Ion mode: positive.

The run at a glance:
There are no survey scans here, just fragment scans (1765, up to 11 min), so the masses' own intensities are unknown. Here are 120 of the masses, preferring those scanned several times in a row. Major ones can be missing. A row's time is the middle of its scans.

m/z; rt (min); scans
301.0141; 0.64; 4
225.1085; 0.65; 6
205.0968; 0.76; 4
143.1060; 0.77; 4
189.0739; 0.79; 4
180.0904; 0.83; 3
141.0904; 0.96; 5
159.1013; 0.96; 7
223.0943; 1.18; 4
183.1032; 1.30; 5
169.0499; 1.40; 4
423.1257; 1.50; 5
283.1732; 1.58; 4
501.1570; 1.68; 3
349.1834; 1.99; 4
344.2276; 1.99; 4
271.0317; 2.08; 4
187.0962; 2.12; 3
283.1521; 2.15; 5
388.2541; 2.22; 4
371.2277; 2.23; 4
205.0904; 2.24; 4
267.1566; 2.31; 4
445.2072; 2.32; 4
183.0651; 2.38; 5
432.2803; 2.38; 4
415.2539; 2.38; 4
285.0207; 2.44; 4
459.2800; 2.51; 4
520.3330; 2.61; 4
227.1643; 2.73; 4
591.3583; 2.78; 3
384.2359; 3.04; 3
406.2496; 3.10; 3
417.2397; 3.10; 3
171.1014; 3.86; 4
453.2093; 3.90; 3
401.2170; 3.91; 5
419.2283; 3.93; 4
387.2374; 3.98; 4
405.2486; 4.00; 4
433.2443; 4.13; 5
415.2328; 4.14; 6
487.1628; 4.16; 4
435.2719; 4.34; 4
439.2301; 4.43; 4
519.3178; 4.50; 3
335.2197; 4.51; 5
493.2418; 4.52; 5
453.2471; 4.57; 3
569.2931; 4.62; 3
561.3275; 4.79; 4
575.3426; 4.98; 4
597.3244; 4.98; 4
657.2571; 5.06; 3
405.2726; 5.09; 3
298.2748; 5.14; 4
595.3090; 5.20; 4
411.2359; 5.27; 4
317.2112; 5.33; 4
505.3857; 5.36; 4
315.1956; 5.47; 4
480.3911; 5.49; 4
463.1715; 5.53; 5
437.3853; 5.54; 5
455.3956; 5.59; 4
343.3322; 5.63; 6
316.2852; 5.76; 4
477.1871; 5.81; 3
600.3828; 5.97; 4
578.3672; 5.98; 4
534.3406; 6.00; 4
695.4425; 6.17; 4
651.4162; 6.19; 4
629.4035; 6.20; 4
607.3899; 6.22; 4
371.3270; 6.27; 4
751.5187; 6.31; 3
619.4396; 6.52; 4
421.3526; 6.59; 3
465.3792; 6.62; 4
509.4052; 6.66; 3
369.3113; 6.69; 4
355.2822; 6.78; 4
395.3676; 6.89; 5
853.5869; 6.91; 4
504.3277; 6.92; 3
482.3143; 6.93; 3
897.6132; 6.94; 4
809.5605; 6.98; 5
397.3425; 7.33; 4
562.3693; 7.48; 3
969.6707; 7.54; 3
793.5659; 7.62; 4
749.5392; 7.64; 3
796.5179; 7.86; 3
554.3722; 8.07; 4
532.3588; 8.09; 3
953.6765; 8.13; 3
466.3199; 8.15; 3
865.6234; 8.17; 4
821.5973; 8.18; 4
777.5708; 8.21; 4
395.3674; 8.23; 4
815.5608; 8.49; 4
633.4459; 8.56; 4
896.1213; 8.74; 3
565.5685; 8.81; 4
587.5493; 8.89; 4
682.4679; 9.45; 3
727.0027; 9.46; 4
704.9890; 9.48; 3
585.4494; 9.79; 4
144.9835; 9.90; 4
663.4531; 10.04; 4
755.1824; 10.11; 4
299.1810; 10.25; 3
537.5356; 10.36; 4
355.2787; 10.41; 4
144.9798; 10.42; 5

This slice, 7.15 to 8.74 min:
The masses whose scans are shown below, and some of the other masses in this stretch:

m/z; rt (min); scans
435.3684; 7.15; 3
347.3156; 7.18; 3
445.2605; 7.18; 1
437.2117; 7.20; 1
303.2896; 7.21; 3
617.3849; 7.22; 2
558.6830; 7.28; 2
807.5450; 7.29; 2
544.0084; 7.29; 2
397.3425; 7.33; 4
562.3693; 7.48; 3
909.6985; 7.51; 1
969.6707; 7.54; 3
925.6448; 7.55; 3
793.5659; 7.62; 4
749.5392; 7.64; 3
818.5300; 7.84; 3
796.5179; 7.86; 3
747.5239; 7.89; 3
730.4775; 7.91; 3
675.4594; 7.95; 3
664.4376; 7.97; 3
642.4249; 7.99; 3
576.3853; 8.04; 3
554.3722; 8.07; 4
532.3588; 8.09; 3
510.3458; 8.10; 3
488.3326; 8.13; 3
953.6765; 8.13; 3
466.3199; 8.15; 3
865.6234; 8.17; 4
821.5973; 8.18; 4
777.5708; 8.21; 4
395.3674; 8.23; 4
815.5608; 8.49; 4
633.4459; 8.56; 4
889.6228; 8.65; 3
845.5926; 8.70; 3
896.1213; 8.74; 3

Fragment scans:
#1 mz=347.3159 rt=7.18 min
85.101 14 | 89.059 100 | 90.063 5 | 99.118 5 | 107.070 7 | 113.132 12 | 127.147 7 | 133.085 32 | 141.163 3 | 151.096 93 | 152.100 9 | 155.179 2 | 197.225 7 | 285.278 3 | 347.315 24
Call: Likely 2-[2-(2-tetradecoxyethoxy)ethoxy]ethanol, CCCCCCCCCCCCCCOCCOCCOCCO or a close isomer (C20H42O4, [M+H]+). Estimated probability 0.73. Likely class: Organooxygen compounds.
Peak assignments:
- 347.315 = precursor
- 197.225 = C14H29+ (loss of C6H14O4)
- 151.096 = C6H15O4+ (loss of C14H28)
- 127.147 = C9H19+
- 113.132 = C8H17+
- 107.070 = C4H11O3+
- 99.118 = C7H15+
- 85.101 = C6H13+

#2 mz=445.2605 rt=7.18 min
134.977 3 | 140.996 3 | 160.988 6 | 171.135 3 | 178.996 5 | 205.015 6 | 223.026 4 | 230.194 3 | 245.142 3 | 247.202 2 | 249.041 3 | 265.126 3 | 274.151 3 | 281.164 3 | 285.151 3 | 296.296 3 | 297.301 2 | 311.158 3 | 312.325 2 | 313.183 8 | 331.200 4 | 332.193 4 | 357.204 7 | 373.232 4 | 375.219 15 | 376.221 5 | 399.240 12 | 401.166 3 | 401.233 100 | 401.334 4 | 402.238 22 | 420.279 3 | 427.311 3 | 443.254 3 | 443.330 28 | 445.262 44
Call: Tentative composition C27H33N4O2+. Estimated probability 0.57.
Peak assignments:
- 445.262 = precursor
- 401.233 = C25H29N4O+ (loss of C2H4O)
- 375.219 = C25H29NO2+•

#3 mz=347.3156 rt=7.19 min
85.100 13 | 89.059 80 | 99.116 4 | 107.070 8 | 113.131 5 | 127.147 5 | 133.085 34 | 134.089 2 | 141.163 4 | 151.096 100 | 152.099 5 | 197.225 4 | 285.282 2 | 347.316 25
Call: Likely 2-[2-(2-tetradecoxyethoxy)ethoxy]ethanol, CCCCCCCCCCCCCCOCCOCCOCCO or a close isomer (C20H42O4, [M+H]+). Estimated probability 0.73. Likely class: Organooxygen compounds.
Peak assignments:
- 347.316 = precursor
- 151.096 = C6H15O4+ (loss of C14H28)
- 127.147 = C9H19+
- 107.070 = C4H11O3+

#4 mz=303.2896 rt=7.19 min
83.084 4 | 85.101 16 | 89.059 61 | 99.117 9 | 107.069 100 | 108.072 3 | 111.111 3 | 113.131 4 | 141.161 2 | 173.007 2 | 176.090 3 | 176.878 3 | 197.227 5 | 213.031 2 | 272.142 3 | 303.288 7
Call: Tentative composition C18H39O3+. This scan alone may not settle the call.

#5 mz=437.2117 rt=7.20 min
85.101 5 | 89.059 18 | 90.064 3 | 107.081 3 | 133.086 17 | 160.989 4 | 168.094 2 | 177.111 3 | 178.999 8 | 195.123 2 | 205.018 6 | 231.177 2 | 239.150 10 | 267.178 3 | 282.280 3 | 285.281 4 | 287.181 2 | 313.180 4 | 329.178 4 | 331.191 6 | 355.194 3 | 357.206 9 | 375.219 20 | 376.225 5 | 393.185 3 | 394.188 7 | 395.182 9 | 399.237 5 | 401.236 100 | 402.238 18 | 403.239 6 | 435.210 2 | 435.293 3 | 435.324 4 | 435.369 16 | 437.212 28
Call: Losses from the precursor: HCl to 401.236. Low-mass fragments fit 133.086 C6H13O3+, 89.059 C4H9O2+.

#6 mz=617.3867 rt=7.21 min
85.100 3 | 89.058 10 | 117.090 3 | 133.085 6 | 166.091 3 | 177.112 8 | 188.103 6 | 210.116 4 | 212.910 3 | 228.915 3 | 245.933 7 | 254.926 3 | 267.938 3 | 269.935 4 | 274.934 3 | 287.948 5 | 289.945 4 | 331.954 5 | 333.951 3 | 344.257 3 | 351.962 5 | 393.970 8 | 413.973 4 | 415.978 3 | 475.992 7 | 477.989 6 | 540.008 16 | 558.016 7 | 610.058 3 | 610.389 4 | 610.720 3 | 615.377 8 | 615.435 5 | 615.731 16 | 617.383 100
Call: Tentative composition C30H58NaO11+. This spectrum alone may not be enough to confirm it.

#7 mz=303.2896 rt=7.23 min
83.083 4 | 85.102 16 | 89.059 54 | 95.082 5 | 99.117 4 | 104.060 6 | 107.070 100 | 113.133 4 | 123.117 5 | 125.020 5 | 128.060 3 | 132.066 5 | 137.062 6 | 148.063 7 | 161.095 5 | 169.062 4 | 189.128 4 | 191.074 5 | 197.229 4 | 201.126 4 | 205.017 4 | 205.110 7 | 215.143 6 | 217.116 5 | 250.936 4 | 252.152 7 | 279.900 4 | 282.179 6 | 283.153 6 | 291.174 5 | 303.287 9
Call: Tentative composition C18H39O3+. This scan alone may not settle the call. Estimated probability 0.77.
Peak assignments:
- 303.287 = precursor
- 123.117 = C9H15+
- 107.070 = C4H11O3+ (loss of C14H28)
- 99.117 = C7H15+
Ranked candidates for C18H38O3 [M+H]+:
- 2-(2-tetradecoxyethoxy)ethanol, CCCCCCCCCCCCCCOCCOCCO 0.10
- 2-methoxy-3-tetradecoxypropan-1-ol, CCCCCCCCCCCCCCOCC(CO)OC 0.06
- 2-(2-tetradecan-4-yloxyethoxy)ethanol, CCCCCCCCCCC(CCC)OCCOCCO 0.05
- 2-(2-tetradecan-7-yloxyethoxy)ethanol, CCCCCCCC(CCCCCC)OCCOCCO 0.03
- 2-[2-(8-ethyldodecan-6-yloxy)ethoxy]ethanol, CCCCCC(CC(CC)CCCC)OCCOCCO 0.03
- other 0.73

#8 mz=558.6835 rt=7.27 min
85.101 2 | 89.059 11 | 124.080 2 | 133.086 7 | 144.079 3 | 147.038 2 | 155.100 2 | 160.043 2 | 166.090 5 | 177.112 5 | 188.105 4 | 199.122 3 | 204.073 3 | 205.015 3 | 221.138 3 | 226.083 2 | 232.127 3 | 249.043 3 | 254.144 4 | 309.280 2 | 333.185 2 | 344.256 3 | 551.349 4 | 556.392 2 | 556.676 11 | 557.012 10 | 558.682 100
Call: Low-mass fragments fit 133.086 C6H13O3+, 85.101 C6H13+.

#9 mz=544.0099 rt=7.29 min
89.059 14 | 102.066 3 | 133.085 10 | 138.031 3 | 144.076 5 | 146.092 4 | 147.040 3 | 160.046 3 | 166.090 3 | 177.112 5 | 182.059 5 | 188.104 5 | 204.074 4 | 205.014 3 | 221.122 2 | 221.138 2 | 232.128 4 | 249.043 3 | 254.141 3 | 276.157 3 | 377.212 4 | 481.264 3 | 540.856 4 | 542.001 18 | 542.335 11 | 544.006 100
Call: Low-mass fragments fit 146.092 C5H12N3O2+, 102.066 C3H8N3O+, 89.059 C4H9O2+.

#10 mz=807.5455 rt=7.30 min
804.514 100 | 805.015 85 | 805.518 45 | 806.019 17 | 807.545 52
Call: Tentative composition C40H80NaO14+. This ion alone may not settle the call.

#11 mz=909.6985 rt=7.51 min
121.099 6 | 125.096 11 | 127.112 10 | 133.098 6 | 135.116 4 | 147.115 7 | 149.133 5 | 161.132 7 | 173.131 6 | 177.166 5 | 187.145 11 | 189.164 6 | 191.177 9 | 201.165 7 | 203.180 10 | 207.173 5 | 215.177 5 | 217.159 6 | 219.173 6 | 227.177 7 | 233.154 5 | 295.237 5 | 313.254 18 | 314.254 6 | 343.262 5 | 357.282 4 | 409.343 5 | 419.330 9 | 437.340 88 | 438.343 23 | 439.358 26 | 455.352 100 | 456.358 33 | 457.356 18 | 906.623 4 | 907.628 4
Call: Tentative composition C60H93O6+. Estimated probability 0.72.
Peak assignments:
- 455.352 = C30H47O3+
- 439.358 = C30H47O2+
- 437.340 = C30H45O2+
- 419.330 = C30H43O+
- 343.262 = C23H35O2+
- 313.254 = C22H33O+
- 233.154 = C15H21O2+
- 219.173 = C15H23O+
- 203.180 = C15H23+
- 189.164 = C14H21+
- 161.132 = C12H17+
- 127.112 = C8H15O+
- 125.096 = C8H13O+

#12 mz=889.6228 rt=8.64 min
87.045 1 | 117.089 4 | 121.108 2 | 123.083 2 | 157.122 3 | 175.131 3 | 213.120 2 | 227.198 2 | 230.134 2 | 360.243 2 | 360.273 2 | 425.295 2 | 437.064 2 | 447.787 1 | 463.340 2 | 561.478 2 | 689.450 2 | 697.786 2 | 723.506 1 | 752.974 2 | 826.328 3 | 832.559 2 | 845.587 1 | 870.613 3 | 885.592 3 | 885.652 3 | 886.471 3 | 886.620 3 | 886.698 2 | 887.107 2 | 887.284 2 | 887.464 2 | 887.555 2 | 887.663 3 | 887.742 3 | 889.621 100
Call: Tentative composition C46H90NaO14+. This scan alone may not settle the call.

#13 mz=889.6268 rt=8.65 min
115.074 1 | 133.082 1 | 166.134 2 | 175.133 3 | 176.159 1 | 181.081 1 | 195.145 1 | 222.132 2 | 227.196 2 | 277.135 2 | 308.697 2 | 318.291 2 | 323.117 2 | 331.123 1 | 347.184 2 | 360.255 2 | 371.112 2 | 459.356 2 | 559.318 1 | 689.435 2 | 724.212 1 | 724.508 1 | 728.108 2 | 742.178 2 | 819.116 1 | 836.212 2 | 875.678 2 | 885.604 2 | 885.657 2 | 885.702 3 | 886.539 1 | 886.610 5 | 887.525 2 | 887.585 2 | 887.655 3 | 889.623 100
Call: Tentative composition C46H90NaO14+. This scan alone may not settle the call.

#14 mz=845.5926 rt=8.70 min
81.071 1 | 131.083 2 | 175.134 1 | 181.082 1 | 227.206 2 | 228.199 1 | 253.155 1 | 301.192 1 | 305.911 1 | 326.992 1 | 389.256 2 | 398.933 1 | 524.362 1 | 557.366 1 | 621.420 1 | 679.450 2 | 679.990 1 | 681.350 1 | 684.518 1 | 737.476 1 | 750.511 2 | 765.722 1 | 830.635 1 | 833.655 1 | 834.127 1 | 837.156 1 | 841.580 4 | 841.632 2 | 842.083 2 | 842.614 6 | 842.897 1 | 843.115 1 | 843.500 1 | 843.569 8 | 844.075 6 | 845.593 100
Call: Tentative composition C44H86NaO13+. This scan alone may not settle the call.

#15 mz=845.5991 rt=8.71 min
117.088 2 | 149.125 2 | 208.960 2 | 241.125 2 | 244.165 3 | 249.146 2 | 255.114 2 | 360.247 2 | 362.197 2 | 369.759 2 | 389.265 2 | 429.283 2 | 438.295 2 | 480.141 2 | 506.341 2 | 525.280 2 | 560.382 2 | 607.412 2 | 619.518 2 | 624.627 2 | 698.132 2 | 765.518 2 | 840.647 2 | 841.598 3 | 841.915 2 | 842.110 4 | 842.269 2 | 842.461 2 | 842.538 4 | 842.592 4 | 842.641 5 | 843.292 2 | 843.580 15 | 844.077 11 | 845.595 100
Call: Tentative composition C44H86NaO13+. This scan alone may not settle the call.

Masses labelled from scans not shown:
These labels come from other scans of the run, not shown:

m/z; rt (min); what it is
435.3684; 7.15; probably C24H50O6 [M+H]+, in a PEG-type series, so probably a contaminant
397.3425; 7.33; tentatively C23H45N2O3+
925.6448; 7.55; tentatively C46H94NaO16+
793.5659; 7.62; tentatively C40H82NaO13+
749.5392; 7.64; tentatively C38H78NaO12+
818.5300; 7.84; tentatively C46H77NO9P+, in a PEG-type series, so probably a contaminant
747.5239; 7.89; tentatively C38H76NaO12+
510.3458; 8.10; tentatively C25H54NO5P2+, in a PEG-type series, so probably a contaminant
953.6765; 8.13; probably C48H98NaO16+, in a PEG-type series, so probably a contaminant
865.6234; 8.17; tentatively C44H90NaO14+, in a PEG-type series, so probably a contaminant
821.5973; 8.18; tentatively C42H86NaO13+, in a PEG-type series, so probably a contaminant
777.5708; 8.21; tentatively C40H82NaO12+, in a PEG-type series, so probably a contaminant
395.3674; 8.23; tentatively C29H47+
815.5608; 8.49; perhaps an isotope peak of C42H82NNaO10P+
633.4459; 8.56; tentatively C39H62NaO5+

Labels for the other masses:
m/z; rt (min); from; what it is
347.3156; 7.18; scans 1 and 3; likely 2-[2-(2-tetradecoxyethoxy)ethoxy]ethanol or an isomer, C20H42O4 [M+H]+, usually a lab contaminant
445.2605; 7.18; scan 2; tentatively C27H33N4O2+
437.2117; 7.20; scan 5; not assigned
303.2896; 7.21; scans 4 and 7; tentatively C18H39O3+, in a PEG-type series, so probably a contaminant
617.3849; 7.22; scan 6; tentatively C30H58NaO11+
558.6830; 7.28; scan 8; not assigned
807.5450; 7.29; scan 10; tentatively C40H80NaO14+
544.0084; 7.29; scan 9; not assigned
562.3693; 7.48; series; probably an ethoxylated polymer, in a series 44.026 Da apart in neutral mass
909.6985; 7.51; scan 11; tentatively C60H93O6+
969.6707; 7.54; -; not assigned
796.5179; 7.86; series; probably an ethoxylated polymer, in a series 44.026 Da apart in neutral mass
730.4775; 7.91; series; probably an ethoxylated polymer, in a series 44.026 Da apart in neutral mass
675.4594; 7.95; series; probably an ethoxylated polymer, in a series 44.026 Da apart in neutral mass
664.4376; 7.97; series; probably an ethoxylated polymer, in a series 44.026 Da apart in neutral mass
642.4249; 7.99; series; probably an ethoxylated polymer, in a series 44.026 Da apart in neutral mass
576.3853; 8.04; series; probably an ethoxylated polymer, in a series 44.026 Da apart in neutral mass
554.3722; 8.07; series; probably an ethoxylated polymer, in a series 44.026 Da apart in neutral mass
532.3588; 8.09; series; probably an ethoxylated polymer, in a series 44.026 Da apart in neutral mass
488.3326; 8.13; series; probably an ethoxylated polymer, in a series 44.026 Da apart in neutral mass
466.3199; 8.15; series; probably an ethoxylated polymer, in a series 44.026 Da apart in neutral mass
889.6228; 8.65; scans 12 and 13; tentatively C46H90NaO14+
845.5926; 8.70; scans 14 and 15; tentatively C44H86NaO13+
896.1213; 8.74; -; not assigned